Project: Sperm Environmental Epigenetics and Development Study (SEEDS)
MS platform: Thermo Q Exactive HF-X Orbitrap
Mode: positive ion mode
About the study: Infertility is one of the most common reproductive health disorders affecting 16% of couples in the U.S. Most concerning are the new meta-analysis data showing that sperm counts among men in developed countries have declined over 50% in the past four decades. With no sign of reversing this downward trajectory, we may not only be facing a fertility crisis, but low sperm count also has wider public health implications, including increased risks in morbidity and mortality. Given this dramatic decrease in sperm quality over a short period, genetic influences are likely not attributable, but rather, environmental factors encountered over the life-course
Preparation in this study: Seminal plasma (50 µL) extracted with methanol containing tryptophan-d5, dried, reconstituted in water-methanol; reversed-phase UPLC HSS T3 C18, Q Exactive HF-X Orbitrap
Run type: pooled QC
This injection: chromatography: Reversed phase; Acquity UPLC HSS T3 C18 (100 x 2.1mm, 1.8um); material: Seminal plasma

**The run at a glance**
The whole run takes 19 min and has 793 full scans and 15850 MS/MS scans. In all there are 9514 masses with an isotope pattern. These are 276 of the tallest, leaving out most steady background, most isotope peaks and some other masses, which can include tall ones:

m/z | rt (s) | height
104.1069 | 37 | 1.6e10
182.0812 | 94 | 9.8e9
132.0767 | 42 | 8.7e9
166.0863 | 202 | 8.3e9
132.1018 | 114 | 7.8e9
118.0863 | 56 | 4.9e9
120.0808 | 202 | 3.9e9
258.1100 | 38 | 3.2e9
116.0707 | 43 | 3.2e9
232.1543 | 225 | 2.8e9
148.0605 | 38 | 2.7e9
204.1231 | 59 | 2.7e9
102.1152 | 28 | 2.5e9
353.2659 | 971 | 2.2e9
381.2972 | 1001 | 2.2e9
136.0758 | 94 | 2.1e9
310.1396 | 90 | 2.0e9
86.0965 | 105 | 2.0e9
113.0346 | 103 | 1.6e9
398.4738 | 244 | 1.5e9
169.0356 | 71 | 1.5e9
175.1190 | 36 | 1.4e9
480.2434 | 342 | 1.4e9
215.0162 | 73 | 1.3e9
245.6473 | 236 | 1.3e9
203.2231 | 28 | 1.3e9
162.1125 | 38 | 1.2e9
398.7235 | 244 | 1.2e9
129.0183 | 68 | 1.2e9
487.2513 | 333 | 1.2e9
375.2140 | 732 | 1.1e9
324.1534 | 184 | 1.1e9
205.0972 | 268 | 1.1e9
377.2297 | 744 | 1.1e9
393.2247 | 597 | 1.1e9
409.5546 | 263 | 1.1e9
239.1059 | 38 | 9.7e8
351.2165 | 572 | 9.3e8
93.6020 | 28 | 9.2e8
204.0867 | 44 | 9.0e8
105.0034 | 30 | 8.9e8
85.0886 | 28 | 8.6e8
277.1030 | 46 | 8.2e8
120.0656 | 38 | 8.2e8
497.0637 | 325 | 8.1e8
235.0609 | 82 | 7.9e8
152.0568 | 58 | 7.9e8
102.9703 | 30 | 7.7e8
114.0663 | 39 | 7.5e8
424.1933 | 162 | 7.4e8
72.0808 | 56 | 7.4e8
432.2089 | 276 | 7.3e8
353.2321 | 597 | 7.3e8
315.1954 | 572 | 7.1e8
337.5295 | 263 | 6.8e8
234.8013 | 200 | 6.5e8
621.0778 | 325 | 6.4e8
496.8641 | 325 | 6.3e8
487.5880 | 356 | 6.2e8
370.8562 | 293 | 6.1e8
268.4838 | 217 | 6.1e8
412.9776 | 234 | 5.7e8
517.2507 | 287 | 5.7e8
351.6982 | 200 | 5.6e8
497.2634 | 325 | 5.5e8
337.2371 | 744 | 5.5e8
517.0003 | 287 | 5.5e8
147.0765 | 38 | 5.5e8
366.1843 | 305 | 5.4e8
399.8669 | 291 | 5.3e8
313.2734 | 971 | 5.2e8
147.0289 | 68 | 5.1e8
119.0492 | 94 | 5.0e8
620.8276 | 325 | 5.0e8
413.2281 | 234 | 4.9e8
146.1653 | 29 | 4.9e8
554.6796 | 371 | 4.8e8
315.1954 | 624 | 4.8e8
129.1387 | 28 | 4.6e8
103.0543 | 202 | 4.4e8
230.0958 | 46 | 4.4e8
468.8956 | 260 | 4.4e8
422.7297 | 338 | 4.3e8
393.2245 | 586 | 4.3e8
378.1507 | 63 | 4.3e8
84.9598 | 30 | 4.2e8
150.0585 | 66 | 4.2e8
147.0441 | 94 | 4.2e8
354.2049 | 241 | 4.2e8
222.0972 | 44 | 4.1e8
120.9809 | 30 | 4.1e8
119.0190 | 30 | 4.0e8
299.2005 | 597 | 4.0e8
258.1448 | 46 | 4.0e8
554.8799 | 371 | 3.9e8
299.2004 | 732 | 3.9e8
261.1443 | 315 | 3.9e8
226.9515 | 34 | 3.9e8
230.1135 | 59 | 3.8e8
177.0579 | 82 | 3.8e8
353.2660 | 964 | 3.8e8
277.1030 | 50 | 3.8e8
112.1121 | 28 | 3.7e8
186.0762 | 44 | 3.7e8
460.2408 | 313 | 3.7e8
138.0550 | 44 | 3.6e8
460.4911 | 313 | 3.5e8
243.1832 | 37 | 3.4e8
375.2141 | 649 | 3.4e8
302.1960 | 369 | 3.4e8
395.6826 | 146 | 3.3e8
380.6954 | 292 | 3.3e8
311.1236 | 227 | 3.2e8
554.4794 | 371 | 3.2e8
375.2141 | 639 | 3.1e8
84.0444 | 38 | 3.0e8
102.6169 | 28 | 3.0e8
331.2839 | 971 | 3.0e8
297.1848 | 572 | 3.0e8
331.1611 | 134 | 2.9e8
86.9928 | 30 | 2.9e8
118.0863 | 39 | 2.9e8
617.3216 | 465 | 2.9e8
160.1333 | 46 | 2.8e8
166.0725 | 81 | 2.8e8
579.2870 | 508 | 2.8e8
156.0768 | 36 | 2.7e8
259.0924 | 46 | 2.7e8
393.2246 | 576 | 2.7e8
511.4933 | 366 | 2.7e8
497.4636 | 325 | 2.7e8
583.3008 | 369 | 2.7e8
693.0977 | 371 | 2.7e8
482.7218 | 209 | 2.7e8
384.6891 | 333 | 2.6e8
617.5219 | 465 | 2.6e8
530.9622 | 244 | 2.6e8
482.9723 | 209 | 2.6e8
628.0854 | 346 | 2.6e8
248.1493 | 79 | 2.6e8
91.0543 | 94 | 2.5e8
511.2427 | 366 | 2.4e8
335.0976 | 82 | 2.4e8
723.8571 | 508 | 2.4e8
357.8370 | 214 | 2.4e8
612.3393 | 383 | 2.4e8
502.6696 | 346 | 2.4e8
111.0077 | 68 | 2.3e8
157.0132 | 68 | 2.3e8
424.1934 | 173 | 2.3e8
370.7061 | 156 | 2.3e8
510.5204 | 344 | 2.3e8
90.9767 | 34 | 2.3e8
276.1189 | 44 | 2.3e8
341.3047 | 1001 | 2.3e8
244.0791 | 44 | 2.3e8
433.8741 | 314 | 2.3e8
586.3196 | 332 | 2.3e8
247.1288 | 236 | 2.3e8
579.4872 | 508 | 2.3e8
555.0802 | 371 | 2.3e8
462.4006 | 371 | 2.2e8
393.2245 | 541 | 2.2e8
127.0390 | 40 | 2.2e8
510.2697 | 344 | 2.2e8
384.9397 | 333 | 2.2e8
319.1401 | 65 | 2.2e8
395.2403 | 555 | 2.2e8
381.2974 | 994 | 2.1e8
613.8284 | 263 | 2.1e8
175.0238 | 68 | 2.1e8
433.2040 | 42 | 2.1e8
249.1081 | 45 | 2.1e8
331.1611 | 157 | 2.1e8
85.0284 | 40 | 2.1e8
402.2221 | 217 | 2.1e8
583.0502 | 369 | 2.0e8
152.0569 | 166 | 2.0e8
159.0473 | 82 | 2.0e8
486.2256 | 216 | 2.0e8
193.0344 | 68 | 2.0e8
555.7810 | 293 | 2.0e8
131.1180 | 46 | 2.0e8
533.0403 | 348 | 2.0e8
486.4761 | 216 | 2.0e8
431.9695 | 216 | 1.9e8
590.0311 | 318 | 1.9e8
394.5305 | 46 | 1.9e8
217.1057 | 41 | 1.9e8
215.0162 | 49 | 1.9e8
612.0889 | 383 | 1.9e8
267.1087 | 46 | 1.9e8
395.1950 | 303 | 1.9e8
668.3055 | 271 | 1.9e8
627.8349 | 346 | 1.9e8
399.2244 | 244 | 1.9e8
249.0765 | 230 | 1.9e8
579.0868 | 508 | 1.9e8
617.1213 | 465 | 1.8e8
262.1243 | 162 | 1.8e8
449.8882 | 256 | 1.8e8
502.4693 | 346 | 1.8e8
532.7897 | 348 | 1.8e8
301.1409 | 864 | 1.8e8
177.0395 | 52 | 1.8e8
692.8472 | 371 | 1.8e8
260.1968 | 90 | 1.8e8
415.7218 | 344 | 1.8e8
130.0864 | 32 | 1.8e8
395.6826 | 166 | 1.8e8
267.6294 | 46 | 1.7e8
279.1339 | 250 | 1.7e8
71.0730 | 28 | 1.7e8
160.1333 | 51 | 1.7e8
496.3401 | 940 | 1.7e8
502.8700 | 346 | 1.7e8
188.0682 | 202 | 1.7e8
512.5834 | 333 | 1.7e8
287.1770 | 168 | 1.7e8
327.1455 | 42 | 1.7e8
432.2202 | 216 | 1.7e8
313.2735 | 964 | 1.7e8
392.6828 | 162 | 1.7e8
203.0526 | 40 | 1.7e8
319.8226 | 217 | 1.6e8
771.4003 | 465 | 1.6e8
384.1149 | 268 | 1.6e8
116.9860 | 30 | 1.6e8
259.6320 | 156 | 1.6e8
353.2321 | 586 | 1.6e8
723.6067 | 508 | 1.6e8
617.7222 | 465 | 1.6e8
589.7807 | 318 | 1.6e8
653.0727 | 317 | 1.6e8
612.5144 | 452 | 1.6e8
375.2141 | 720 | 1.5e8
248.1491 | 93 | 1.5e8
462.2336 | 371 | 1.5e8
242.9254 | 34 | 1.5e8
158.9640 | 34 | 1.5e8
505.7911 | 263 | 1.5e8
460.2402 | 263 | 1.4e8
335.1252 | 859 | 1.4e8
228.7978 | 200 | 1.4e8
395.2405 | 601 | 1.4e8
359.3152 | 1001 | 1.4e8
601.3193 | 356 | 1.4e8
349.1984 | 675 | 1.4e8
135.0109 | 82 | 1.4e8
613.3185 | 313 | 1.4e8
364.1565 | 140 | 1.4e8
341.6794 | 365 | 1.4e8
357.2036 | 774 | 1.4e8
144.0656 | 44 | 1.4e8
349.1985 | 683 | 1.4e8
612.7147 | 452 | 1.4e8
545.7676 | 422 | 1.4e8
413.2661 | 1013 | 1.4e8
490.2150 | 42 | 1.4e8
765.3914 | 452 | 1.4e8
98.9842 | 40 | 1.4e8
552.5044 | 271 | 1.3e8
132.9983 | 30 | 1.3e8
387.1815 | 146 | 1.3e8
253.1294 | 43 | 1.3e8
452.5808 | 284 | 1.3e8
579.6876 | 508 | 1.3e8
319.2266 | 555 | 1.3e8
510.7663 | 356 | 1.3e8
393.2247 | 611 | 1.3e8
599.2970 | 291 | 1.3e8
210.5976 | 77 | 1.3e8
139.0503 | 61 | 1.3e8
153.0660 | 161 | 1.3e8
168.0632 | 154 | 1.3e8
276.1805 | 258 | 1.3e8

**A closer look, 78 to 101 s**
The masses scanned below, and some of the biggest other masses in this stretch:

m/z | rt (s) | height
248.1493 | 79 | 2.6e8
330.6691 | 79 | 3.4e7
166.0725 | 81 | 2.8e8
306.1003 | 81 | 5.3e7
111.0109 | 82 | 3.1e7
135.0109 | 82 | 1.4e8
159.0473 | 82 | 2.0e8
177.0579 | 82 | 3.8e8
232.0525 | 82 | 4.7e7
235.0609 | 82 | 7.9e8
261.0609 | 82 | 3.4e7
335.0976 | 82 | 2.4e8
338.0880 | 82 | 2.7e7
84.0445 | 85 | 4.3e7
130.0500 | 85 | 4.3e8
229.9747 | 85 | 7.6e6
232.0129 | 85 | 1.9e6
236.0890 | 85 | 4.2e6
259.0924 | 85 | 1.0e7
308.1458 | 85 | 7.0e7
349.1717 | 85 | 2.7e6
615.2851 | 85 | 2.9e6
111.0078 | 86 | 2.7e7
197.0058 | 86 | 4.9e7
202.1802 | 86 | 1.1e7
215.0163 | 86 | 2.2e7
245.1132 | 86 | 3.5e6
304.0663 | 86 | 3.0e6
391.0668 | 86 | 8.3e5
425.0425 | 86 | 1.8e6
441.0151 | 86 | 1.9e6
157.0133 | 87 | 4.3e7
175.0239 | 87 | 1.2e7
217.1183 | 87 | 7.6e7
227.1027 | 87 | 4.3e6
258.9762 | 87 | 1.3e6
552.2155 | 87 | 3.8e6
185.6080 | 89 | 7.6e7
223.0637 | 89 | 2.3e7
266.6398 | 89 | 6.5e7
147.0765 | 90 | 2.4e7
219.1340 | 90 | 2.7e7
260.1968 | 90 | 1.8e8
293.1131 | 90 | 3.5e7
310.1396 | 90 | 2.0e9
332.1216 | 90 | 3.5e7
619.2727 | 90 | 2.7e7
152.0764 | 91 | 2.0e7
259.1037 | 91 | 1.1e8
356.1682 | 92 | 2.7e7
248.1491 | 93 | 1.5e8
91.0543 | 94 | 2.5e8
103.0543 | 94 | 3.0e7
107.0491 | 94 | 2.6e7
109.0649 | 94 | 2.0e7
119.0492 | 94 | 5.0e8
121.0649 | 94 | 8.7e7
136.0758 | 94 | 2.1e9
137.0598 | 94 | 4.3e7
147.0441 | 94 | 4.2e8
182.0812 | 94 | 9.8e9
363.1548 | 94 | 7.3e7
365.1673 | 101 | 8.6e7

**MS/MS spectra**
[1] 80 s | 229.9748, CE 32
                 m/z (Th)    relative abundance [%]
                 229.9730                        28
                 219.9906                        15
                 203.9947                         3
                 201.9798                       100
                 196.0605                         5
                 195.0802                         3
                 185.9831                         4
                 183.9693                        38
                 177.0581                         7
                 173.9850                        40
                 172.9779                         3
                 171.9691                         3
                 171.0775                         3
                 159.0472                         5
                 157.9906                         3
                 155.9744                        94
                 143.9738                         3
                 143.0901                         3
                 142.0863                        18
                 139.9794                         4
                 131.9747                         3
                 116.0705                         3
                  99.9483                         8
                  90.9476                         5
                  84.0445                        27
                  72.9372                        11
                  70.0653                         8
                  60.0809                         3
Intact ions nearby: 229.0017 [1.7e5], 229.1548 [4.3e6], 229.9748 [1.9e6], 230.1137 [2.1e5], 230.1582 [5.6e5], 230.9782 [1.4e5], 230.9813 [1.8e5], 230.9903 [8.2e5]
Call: Reads as iron adduct ion (FeC6H8NO5+). Estimated probability 0.86.

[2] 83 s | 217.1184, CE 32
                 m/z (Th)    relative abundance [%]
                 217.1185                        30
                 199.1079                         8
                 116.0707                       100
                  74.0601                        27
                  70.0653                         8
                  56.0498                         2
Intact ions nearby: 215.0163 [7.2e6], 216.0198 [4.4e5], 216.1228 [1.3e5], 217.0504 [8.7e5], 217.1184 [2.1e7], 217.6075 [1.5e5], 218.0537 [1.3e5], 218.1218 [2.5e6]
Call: Neutral formula C9H16N2O4 ([M+H]+); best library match H-thr-pro-oh, SMILES CC(O)C(N)C(=O)N1CCCC1C(=O)O. Compound class: Organic acids and derivatives > Carboxylic acids and derivatives.
Peak formulas, by exact mass: m/z 217.1185 C9H17N2O4+ (precursor); m/z 199.1079 C9H15N2O3+ (loss of H2O); m/z 116.0707 C5H10NO2+ (piece *N1CCCC1C(=O)O); m/z 74.0601 C3H8NO+ (loss of C6H9NO3); m/z 70.0653 C4H8N+ pyrrolinium (proline/pyrrolidine immonium); m/z 56.0498 C3H6N+ (loss of C6H11NO4)

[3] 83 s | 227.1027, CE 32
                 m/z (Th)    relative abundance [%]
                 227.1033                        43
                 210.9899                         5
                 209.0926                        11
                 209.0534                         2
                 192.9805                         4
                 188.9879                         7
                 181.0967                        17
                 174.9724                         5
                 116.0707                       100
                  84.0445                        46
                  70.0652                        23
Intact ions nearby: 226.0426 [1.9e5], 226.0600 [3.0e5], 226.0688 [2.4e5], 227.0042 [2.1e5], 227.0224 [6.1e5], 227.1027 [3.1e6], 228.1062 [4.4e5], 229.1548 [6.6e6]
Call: Level 2: PyroGlu-Pro | C10H14N2O4 | [M+H]+ | C(=O)(C1CCC(=O)N1)N1CCCC1C(=O)O. Class: Carboxylic acids and derivatives.
Peak formulas, by exact mass: m/z 227.1033 C10H15N2O4+ (precursor); m/z 209.0926 C10H13N2O3+ (loss of H2O); m/z 181.0967 C9H13N2O2+ (loss of CH2O2); m/z 116.0707 C5H10NO2+ (loss of C5H5NO2); m/z 84.0445 C4H6NO+ (piece *C1CCC(=O)N1); m/z 70.0652 C4H8N+ pyrrolinium (proline/pyrrolidine immonium)

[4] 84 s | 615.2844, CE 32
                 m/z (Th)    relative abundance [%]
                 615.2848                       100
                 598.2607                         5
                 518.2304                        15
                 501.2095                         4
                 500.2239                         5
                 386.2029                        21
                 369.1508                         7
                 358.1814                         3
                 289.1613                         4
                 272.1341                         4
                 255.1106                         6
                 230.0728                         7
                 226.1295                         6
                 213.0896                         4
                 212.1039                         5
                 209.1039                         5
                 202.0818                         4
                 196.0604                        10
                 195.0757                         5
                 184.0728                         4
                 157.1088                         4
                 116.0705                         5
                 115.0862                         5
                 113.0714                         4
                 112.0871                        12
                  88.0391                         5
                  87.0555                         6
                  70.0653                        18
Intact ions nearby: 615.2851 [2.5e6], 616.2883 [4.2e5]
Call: Likely formula C23H38N10O10 ([M+H]+, ion C23H39N10O10+). Estimated probability 1.00. Class: Polypeptides.
Possible structures for C23H38N10O10 [M+H]+ (probability): NCC(=O)NC(CCCN=C(N)N)C(=O)NCC(=O)NC(CC(=O)O)C(=O)NC(CC(N)=O)C(=O)N1CCCC1C(=O)O: 14%; N=C(N)NCCCC(NC(=O)C(N)CC(N)=O)C(=O)NC(CC(=O)O)C(=O)NC(CC(N)=O)C(=O)N1CCCC1C(=O)O (in silico): 13%; other: 73%
Peak formulas, by exact mass: m/z 615.2848 C23H39N10O10+ (precursor); m/z 518.2304 C18H32N9O9+ (loss of C5H7NO); m/z 501.2095 C21H27N9O6+•; m/z 358.1814 C12H28N3O9+; m/z 289.1613 C10H21N6O4+; m/z 272.1341 C9H22NO8+; m/z 255.1106 C11H11N8+; m/z 213.0896 C12H11N3O+•; m/z 212.1039 C9H14N3O3+; m/z 209.1039 C9H13N4O2+; m/z 202.0818 C7H12N3O4+; m/z 196.0604 C9H10NO4+; m/z 195.0757 C9H11N2O3+; m/z 157.1088 C6H13N4O+; m/z 116.0705 C5H10NO2+; m/z 115.0862 C5H11N2O+; m/z 113.0714 C5H9N2O+; m/z 112.0871 C5H10N3+; m/z 88.0391 C3H6NO2+; m/z 87.0555 C3H7N2O+; m/z 70.0653 C4H8N+

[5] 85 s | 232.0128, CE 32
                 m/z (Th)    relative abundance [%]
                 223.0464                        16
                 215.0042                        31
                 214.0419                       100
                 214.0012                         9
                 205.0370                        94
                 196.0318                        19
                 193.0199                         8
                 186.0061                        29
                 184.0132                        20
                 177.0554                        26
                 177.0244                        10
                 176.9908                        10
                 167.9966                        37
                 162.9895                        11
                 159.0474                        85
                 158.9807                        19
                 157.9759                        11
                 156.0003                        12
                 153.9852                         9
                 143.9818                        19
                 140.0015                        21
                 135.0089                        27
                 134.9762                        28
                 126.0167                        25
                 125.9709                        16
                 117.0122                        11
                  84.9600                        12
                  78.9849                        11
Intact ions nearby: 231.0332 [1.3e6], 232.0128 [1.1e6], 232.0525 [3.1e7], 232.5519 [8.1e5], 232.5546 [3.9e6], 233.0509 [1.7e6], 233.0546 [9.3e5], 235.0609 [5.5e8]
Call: Reads as calcium adduct ion (CaC6H10NO6+). This scan alone may not settle the call. Estimated probability 0.93. The spectrum may be mixed.

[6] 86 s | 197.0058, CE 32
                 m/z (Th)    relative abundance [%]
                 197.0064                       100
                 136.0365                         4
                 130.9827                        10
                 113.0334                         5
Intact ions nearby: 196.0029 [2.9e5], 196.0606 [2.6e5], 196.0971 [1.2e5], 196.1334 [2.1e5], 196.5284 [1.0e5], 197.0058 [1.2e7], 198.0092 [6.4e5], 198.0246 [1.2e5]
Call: Composition C6H6NaO6+; not identified further. This ion alone may not settle the call.

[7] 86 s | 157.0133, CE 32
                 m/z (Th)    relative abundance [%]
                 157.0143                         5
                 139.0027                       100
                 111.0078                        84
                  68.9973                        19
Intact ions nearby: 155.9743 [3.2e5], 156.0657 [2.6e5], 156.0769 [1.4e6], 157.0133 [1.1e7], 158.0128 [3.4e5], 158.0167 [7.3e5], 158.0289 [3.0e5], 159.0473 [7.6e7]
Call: Likely formula C6H4O5 ([M+H]+, ion C6H5O5+). Estimated probability 0.92.
Possible structures (probability): 2-hydroxy-6-oxopyran-4-carboxylic acid, O=C(O)c1cc(O)oc(=O)c1 as [M+H]+: 10%; Citric acid, O=C(O)CC(O)(CC(=O)O)C(=O)O as [M+H-2H2O]+: 8%; 4-hydroxy-6-oxopyran-3-carboxylic acid, O=C(O)c1coc(=O)cc1O as [M+H]+: 7%; other: 75%
Peak formulas, by exact mass: m/z 157.0143 C6H5O5+ (precursor); m/z 111.0078 C5H3O3+ (loss of CH2O2); m/z 68.9973 C3HO2+ (loss of C3H4O3)

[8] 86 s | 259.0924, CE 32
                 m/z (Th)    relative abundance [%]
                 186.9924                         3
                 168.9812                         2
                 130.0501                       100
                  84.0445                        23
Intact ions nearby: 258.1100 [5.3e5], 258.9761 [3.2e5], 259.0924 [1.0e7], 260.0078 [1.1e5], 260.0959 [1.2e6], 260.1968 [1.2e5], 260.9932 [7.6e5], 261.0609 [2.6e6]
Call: Composition C10H15N2O6+; not identified further. Estimated probability 1.00. Class: Carboxylic acids and derivatives.
Peak formulas, by exact mass: m/z 130.0501 C5H8NO3+ (loss of C5H7NO3); m/z 84.0445 C4H6NO+ (loss of C6H9NO5)

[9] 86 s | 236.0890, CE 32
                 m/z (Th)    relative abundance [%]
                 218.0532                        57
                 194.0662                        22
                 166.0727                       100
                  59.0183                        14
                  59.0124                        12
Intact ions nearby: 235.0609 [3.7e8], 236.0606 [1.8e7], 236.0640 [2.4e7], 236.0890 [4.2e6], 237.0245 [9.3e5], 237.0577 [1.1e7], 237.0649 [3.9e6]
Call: By mass alone: 166.0727 C6H8N5O+, 59.0124 C2H3O2+. Formula: undetermined. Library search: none. The spectrum may be mixed.

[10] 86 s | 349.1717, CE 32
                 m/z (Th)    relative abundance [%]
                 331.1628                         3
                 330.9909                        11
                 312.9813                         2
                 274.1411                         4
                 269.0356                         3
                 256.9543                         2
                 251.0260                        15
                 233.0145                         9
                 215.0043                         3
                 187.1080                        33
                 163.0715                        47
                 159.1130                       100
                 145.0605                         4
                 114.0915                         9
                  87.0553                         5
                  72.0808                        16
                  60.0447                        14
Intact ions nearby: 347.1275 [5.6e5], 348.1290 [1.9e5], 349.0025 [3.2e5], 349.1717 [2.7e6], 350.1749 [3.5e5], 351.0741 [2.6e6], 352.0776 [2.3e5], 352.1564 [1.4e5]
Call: Likely formula C13H24N4O7 ([M+H]+, ion C13H25N4O7+). Estimated probability 1.00. Class: Polypeptides.
Possible structures for C13H24N4O7 [M+H]+ (probability): CC(C)C(NC(=O)C(N)CO)C(=O)NC(CO)C(=O)NCC(=O)O (in silico): 20%; other: 80%
Peak formulas, by exact mass: m/z 187.1080 C8H15N2O3+ (loss of C5H10N2O4); m/z 163.0715 C5H11N2O4+ (loss of C8H14N2O3); m/z 159.1130 C7H15N2O2+ (loss of C6H10N2O5); m/z 114.0915 C6H12NO+; m/z 87.0553 C3H7N2O+; m/z 72.0808 C4H10N+; m/z 60.0447 C2H6NO+

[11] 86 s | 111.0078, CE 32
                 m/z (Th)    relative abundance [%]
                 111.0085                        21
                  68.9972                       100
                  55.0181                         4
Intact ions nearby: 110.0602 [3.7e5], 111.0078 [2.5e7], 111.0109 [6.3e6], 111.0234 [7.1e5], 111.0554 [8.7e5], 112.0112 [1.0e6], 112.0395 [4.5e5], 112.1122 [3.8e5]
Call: Comes out with scan 7, whose fragments include this mass, so it may be a piece broken off in the ion source. Without that clue: Composition C5H3O3+; not identified further. Estimated probability 0.96.
Peak formulas, by exact mass: m/z 111.0085 C5H3O3+ (precursor); m/z 68.9972 C3HO2+ (loss of C2H2O); m/z 55.0181 C3H3O+ (loss of C2O2)

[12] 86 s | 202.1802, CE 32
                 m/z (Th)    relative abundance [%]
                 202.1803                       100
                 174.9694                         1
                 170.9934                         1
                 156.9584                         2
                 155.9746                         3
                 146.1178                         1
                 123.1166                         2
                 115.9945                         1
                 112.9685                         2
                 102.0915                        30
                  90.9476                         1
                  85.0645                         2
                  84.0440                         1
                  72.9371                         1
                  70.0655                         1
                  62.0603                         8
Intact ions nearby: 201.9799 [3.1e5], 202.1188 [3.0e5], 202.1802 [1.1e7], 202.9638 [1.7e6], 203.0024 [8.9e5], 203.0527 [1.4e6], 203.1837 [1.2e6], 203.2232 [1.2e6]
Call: Likely 4-Hydroxy-1-(2-hydroxyethyl)-2,2,6,6-tetramethylpiperidine, CC1(C)CC(O)CC(C)(C)N1CCO (C11H23NO2, [M+H]+). Estimated probability 0.76. Class: Piperidines.
Possible structures for C11H23NO2 [M+H]+ (probability): 4-Hydroxy-1-(2-hydroxyethyl)-2,2,6,6-tetramethylpiperidine, CC1(C)CC(O)CC(C)(C)N1CCO: 76%; 1-(2-hydroxyethyl)-2,2,5,6-tetramethylpiperidin-4-ol, CC1C(O)CC(C)(C)N(CCO)C1C: 4%; 1-(2-hydroxyethyl)-2,2,5,5-tetramethylpiperidin-4-ol, CC1(C)CN(CCO)C(C)(C)CC1O: 4%; other: 16%
Peak formulas, by exact mass: m/z 202.1803 C11H24NO2+ (precursor); m/z 146.1178 C7H16NO2+ (loss of C4H8); m/z 123.1166 C9H15+; m/z 102.0915 C5H12NO+ (loss of C6H12O); m/z 85.0645 C5H9O+ (loss of C6H15NO); m/z 62.0603 C2H8NO+ (loss of C9H16O)

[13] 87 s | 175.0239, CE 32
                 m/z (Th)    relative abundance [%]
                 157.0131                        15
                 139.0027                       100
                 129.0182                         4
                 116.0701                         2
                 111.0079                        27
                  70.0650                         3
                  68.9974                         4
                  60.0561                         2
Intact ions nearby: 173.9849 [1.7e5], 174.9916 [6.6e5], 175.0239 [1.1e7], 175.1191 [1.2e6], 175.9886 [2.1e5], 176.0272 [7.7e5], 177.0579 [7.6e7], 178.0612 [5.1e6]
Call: Likely formula C6H6O6 ([M+H]+, ion C6H7O6+). Estimated probability 0.99. Class: Carboxylic acids and derivatives.
Possible structures (probability): Aconitic acid, O=C(O)C=C(CC(=O)O)C(=O)O as [M+H]+: 44%; 3,4-dihydroxyhexa-2,4-dienedioic acid, O=C(O)C=C(O)C(O)=CC(=O)O as [M+H]+: 18%; Citric acid, O=C(O)CC(O)(CC(=O)O)C(=O)O as [M+H-H2O]+: 15%; 4,5,6-trihydroxycyclohexane-1,2,3-trione, O=C1C(=O)C(O)C(O)C(O)C1=O as [M+H]+: 4%; other: 19%
Peak formulas, by exact mass: m/z 157.0131 C6H5O5+ (loss of H2O); m/z 111.0079 C5H3O3+ (loss of CH2O2 + H2O); m/z 68.9974 C3HO2+ (loss of C3H6O4)

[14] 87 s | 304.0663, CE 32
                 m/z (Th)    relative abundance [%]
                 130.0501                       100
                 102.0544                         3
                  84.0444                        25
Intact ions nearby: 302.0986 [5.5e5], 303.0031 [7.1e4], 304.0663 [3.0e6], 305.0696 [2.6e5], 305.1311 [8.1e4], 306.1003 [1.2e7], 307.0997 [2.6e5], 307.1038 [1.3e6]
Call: Tentative composition C11H14NO9+. Estimated probability 0.83.
Peak formulas, by exact mass: m/z 130.0501 C5H8NO3+ (loss of C6H6O6); m/z 84.0444 C4H6NO+

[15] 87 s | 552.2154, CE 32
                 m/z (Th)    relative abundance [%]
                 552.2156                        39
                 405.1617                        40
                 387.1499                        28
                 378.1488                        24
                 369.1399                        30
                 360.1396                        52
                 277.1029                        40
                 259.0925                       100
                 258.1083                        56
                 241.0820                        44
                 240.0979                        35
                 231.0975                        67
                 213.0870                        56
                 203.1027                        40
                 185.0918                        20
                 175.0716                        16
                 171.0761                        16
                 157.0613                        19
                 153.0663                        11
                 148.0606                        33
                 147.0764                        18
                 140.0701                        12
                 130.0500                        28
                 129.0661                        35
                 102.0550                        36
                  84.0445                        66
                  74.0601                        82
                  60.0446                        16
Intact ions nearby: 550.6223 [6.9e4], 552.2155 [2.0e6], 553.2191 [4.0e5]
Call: Likely formula C20H33N5O13 ([M+H]+, ion C20H34N5O13+). Estimated probability 0.99. Class: Polypeptides.
Possible structures for C20H33N5O13 [M+H]+ (probability): CC(O)C(NC(=O)C(CO)NC(=O)C(N)CO)C(=O)NC(CCC(=O)O)C(=O)NC(CCC(=O)O)C(=O)O (in silico): 10%; other: 90%
Peak formulas, by exact mass: m/z 552.2156 C20H34N5O13+ (precursor); m/z 387.1499 C14H27O12+ (loss of C6H7N5O); m/z 360.1396 C14H22N3O8+ (loss of C6H12N2O5); m/z 277.1029 C10H17N2O7+; m/z 259.0925 C10H15N2O6+; m/z 258.1083 C10H16N3O5+; m/z 241.0820 C10H13N2O5+; m/z 240.0979 C10H14N3O4+; m/z 231.0975 C9H15N2O5+; m/z 213.0870 C9H13N2O4+; m/z 203.1027 C8H15N2O4+; m/z 185.0918 C8H13N2O3+; m/z 175.0716 C6H11N2O4+; m/z 171.0761 C7H11N2O3+; m/z 157.0613 C6H9N2O3+; m/z 153.0663 C7H9N2O2+; m/z 148.0606 C5H10NO4+; m/z 147.0764 C5H11N2O3+; m/z 140.0701 C7H10NO2+; m/z 130.0500 C5H8NO3+; m/z 129.0661 C5H9N2O2+; m/z 102.0550 C4H8NO2+; m/z 84.0445 C4H6NO+; m/z 74.0601 C3H8NO+; m/z 60.0446 C2H6NO+

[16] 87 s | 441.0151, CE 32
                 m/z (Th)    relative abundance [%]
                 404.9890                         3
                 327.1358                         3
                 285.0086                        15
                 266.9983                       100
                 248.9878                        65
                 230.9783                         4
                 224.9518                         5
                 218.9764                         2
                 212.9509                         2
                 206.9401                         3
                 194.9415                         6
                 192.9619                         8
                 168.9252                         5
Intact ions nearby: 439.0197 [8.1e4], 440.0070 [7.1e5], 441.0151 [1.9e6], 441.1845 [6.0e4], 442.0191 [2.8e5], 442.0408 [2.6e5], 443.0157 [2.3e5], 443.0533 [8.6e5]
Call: Likely inorganic or metal-containing ion. Estimated probability 0.80.

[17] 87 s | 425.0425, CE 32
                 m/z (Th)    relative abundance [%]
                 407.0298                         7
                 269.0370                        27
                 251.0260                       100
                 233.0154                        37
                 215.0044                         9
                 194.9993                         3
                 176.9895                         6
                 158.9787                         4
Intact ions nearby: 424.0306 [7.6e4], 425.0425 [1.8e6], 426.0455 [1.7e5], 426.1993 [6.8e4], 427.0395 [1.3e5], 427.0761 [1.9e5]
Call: Ranked ion formulas (unconfirmed): C11H13N4O14+, score 0.62; C21H14O8P+, score 0.38. The first would be C11H12N4O14 as [M+H]+. Under C11H13N4O14+: assigned product ions: 269.0370 C5H9N4O9+, 251.0260 C5H7N4O8+, 233.0154 C5H5N4O7+. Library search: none.

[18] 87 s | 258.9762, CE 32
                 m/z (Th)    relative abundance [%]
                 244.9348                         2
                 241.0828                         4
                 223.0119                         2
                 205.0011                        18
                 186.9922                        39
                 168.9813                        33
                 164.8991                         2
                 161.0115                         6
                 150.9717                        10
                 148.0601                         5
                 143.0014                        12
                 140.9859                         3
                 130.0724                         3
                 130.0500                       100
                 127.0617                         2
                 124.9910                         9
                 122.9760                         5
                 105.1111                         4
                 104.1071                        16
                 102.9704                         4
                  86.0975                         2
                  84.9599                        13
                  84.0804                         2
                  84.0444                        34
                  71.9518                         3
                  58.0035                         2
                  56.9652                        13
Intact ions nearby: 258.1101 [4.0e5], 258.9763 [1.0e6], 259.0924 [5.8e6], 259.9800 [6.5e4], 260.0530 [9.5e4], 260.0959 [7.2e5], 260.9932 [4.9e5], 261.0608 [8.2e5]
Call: Formula: undetermined. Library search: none. The spectrum may be mixed.

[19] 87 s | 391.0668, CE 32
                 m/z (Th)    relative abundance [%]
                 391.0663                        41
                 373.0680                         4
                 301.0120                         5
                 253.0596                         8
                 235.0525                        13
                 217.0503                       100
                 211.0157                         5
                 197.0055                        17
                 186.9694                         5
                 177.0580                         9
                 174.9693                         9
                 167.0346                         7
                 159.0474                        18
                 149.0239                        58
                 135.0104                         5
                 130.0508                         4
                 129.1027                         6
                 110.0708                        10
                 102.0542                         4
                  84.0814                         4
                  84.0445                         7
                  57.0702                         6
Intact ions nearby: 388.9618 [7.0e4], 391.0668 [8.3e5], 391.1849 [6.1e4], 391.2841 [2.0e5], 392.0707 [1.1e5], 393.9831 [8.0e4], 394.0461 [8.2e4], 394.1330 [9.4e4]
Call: Ranked ion formulas (unconfirmed): C11H15N6O8S+, score 0.51. The first would be C11H14N6O8S as [M+H]+. Under C11H15N6O8S+: assigned product ions: 177.0580 C7H13O3S+, 174.9693 C5H3O5S+, 159.0474 C7H11O2S+, 135.0104 C4H7O3S+, 110.0708 C5H8N3+, 84.0445 C4H6NO+, 57.0702 C4H9+. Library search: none.

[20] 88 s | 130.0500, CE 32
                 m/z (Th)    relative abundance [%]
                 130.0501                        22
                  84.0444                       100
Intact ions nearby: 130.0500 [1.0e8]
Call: Composition C5H8NO3+; not identified further. Estimated probability 1.00. Class: Carboxylic acids and derivatives. Possibly formed in the source.
Peak formulas, by exact mass: m/z 130.0501 C5H8NO3+ (precursor); m/z 84.0444 C4H6NO+ (loss of CH2O2)

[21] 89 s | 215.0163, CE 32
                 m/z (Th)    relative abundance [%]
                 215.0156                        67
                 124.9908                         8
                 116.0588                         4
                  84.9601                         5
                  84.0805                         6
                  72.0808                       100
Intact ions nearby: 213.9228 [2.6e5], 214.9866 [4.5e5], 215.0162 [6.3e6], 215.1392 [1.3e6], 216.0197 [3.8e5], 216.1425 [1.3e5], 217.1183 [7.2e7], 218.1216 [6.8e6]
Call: Likely inorganic or metal-containing ion. This scan alone may not settle the call. Estimated probability 0.78.

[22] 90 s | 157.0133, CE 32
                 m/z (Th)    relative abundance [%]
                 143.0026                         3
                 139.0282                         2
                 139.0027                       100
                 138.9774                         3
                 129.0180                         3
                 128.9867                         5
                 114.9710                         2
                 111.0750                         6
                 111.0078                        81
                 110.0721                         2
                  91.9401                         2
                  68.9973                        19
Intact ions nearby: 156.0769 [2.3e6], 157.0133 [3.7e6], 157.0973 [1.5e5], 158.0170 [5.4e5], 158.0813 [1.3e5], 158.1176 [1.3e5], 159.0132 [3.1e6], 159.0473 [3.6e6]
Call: Appears at about the same time as scan 13, and the two masses fit one molecule, C6H6O6, as [M+H]+ there and [M+H-H2O]+ here. [M+H-H2O]+ of C6H6O6; a weak lead is Aconitic acid, O=C(O)C=C(CC(=O)O)C(=O)O or something close to it. Estimated probability 0.51.
Peak formulas, by exact mass: m/z 111.0078 C5H3O3+ (loss of CH2O2); m/z 68.9973 C3HO2+ (loss of C3H4O3)

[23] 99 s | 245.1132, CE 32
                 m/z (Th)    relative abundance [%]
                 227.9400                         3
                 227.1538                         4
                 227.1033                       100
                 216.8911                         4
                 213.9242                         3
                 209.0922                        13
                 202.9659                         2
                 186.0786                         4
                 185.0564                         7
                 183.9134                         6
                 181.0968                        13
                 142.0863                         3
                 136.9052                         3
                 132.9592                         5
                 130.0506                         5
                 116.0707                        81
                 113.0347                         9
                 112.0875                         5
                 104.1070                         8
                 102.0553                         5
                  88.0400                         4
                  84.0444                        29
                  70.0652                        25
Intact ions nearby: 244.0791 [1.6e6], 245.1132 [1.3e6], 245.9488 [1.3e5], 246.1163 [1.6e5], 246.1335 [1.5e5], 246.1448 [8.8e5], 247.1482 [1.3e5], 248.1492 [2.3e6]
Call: [M+H]+ of C10H16N2O5; a weak lead is Glu-Pro, NC(CCC(=O)O)C(=O)N1CCCC1C(=O)O or something close to it. Estimated probability 0.61. Class: Carboxylic acids and derivatives.
Peak formulas, by exact mass: m/z 227.1033 C10H15N2O4+ (loss of H2O); m/z 209.0922 C10H13N2O3+ (loss of 2 H2O); m/z 185.0564 C7H9N2O4+ (loss of C3H8O); m/z 181.0968 C9H13N2O2+ (loss of CH2O2 + H2O); m/z 130.0506 C5H8NO3+ (loss of C5H9NO2); m/z 116.0707 C5H10NO2+ (loss of C5H7NO3); m/z 113.0347 C4H5N2O2+ (loss of C6H12O3); m/z 104.1070 C5H14NO+ (loss of C5H3NO4); m/z 102.0553 C4H8NO2+ (loss of C6H9NO3); m/z 88.0400 C3H6NO2+ (loss of C7H11NO3); m/z 84.0444 C4H6NO+ (loss of C6H11NO4); m/z 70.0652 C4H8N+ (loss of C6H9NO5)

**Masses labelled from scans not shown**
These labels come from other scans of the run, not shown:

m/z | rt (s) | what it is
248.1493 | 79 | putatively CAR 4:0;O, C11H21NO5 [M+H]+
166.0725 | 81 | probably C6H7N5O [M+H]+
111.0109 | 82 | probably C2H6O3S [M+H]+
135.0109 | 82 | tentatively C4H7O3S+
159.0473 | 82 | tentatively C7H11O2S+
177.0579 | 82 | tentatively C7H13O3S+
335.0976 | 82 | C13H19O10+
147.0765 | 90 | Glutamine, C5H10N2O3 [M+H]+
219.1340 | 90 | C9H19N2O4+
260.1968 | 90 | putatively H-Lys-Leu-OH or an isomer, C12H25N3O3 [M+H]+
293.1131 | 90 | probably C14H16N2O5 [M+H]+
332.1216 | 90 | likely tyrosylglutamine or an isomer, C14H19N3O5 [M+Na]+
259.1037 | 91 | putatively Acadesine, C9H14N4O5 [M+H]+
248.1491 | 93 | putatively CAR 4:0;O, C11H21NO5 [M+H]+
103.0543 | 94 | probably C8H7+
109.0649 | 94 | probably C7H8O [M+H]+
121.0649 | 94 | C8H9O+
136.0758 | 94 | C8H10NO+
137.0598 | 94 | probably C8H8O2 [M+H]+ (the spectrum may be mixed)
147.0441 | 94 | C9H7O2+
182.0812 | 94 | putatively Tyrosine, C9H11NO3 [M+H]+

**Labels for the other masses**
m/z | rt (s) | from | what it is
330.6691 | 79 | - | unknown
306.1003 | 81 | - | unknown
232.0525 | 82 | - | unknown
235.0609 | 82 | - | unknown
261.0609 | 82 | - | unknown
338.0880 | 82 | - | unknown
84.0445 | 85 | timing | probably an in-source fragment of the molecule that gives 130.0500 (C5H8NO3+)
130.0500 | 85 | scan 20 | C5H8NO3+
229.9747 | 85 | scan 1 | probably an iron adduct ion
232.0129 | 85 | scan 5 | probably a calcium adduct ion
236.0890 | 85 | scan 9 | unknown
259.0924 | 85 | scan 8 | C10H15N2O6+
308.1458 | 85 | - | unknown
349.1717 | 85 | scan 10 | probably C13H24N4O7 [M+H]+
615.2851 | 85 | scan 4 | probably C23H38N10O10 [M+H]+
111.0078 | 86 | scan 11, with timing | C5H3O3+, probably an in-source fragment of the molecule that gives 157.0133 (tentatively Aconitic acid or an isomer)
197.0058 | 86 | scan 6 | probably C6H6NaO6+
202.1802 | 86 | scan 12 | likely 4-Hydroxy-1-(2-hydroxyethyl)-2,2,6,6-tetramethylpiperidine, C11H23NO2 [M+H]+, usually a lab contaminant
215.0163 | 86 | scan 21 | probably an inorganic or metal-containing ion
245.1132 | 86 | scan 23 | tentatively Glu-Pro or an isomer, C10H16N2O5 [M+H]+
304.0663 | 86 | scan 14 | tentatively C11H14NO9+
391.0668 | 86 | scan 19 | unknown
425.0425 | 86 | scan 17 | unknown
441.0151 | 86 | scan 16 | probably an inorganic or metal-containing ion
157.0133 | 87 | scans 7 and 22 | tentatively Aconitic acid or an isomer, C6H6O6 [M+H-H2O]+
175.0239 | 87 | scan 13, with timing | probably [M+H]+ of the molecule that gives 157.0133 (tentatively Aconitic acid or an isomer)
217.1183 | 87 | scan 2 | putatively H-thr-pro-oh, C9H16N2O4 [M+H]+
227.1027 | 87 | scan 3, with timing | putatively PyroGlu-Pro, C10H14N2O4 [M+H]+, though it may just be [M+H-H2O]+ of the molecule that gives 245.1132 (tentatively Glu-Pro or an isomer)
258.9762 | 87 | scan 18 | unknown
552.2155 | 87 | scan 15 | probably C20H33N5O13 [M+H]+
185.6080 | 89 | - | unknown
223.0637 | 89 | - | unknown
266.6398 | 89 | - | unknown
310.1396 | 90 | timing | probably [M+H]+ of the molecule that gives 332.1216 (likely tyrosylglutamine or an isomer)
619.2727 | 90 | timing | probably [2M+H]+ of the molecule that gives 332.1216 (likely tyrosylglutamine or an isomer)
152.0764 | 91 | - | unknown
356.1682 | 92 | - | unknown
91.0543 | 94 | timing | probably [M+H-H2O]+ of the molecule that gives 109.0649 (C7H8O)
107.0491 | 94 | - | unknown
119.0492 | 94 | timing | probably [M+H-H2O]+ of the molecule that gives 137.0598 (C8H8O2)
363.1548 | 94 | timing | probably [2M+H]+ of the molecule that gives 182.0812 (putatively Tyrosine)
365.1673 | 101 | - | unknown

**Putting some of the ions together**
- At 87 s, 3 masses probably come from one molecule, tentatively Aconitic acid or an isomer (C6H6O6): 157.0133 [M+H-H2O]+, 175.0239 [M+H]+ and 111.0078 fragment.
- At 90 s, 3 masses probably come from one molecule, likely tyrosylglutamine or an isomer (C14H19N3O5): 332.1216 [M+Na]+, 310.1396 [M+H]+ and 619.2727 [2M+H]+.
- At 94 s, 2 masses probably come from one molecule, putatively Tyrosine (C9H11NO3): 182.0812 [M+H]+ and 363.1548 [2M+H]+.
- At 94 s, 2 masses probably come from one molecule, C8H8O2: 137.0598 [M+H]+ and 119.0492 [M+H-H2O]+.
- At 94 s, 2 masses probably come from one molecule, C7H8O: 109.0649 [M+H]+ and 91.0543 [M+H-H2O]+.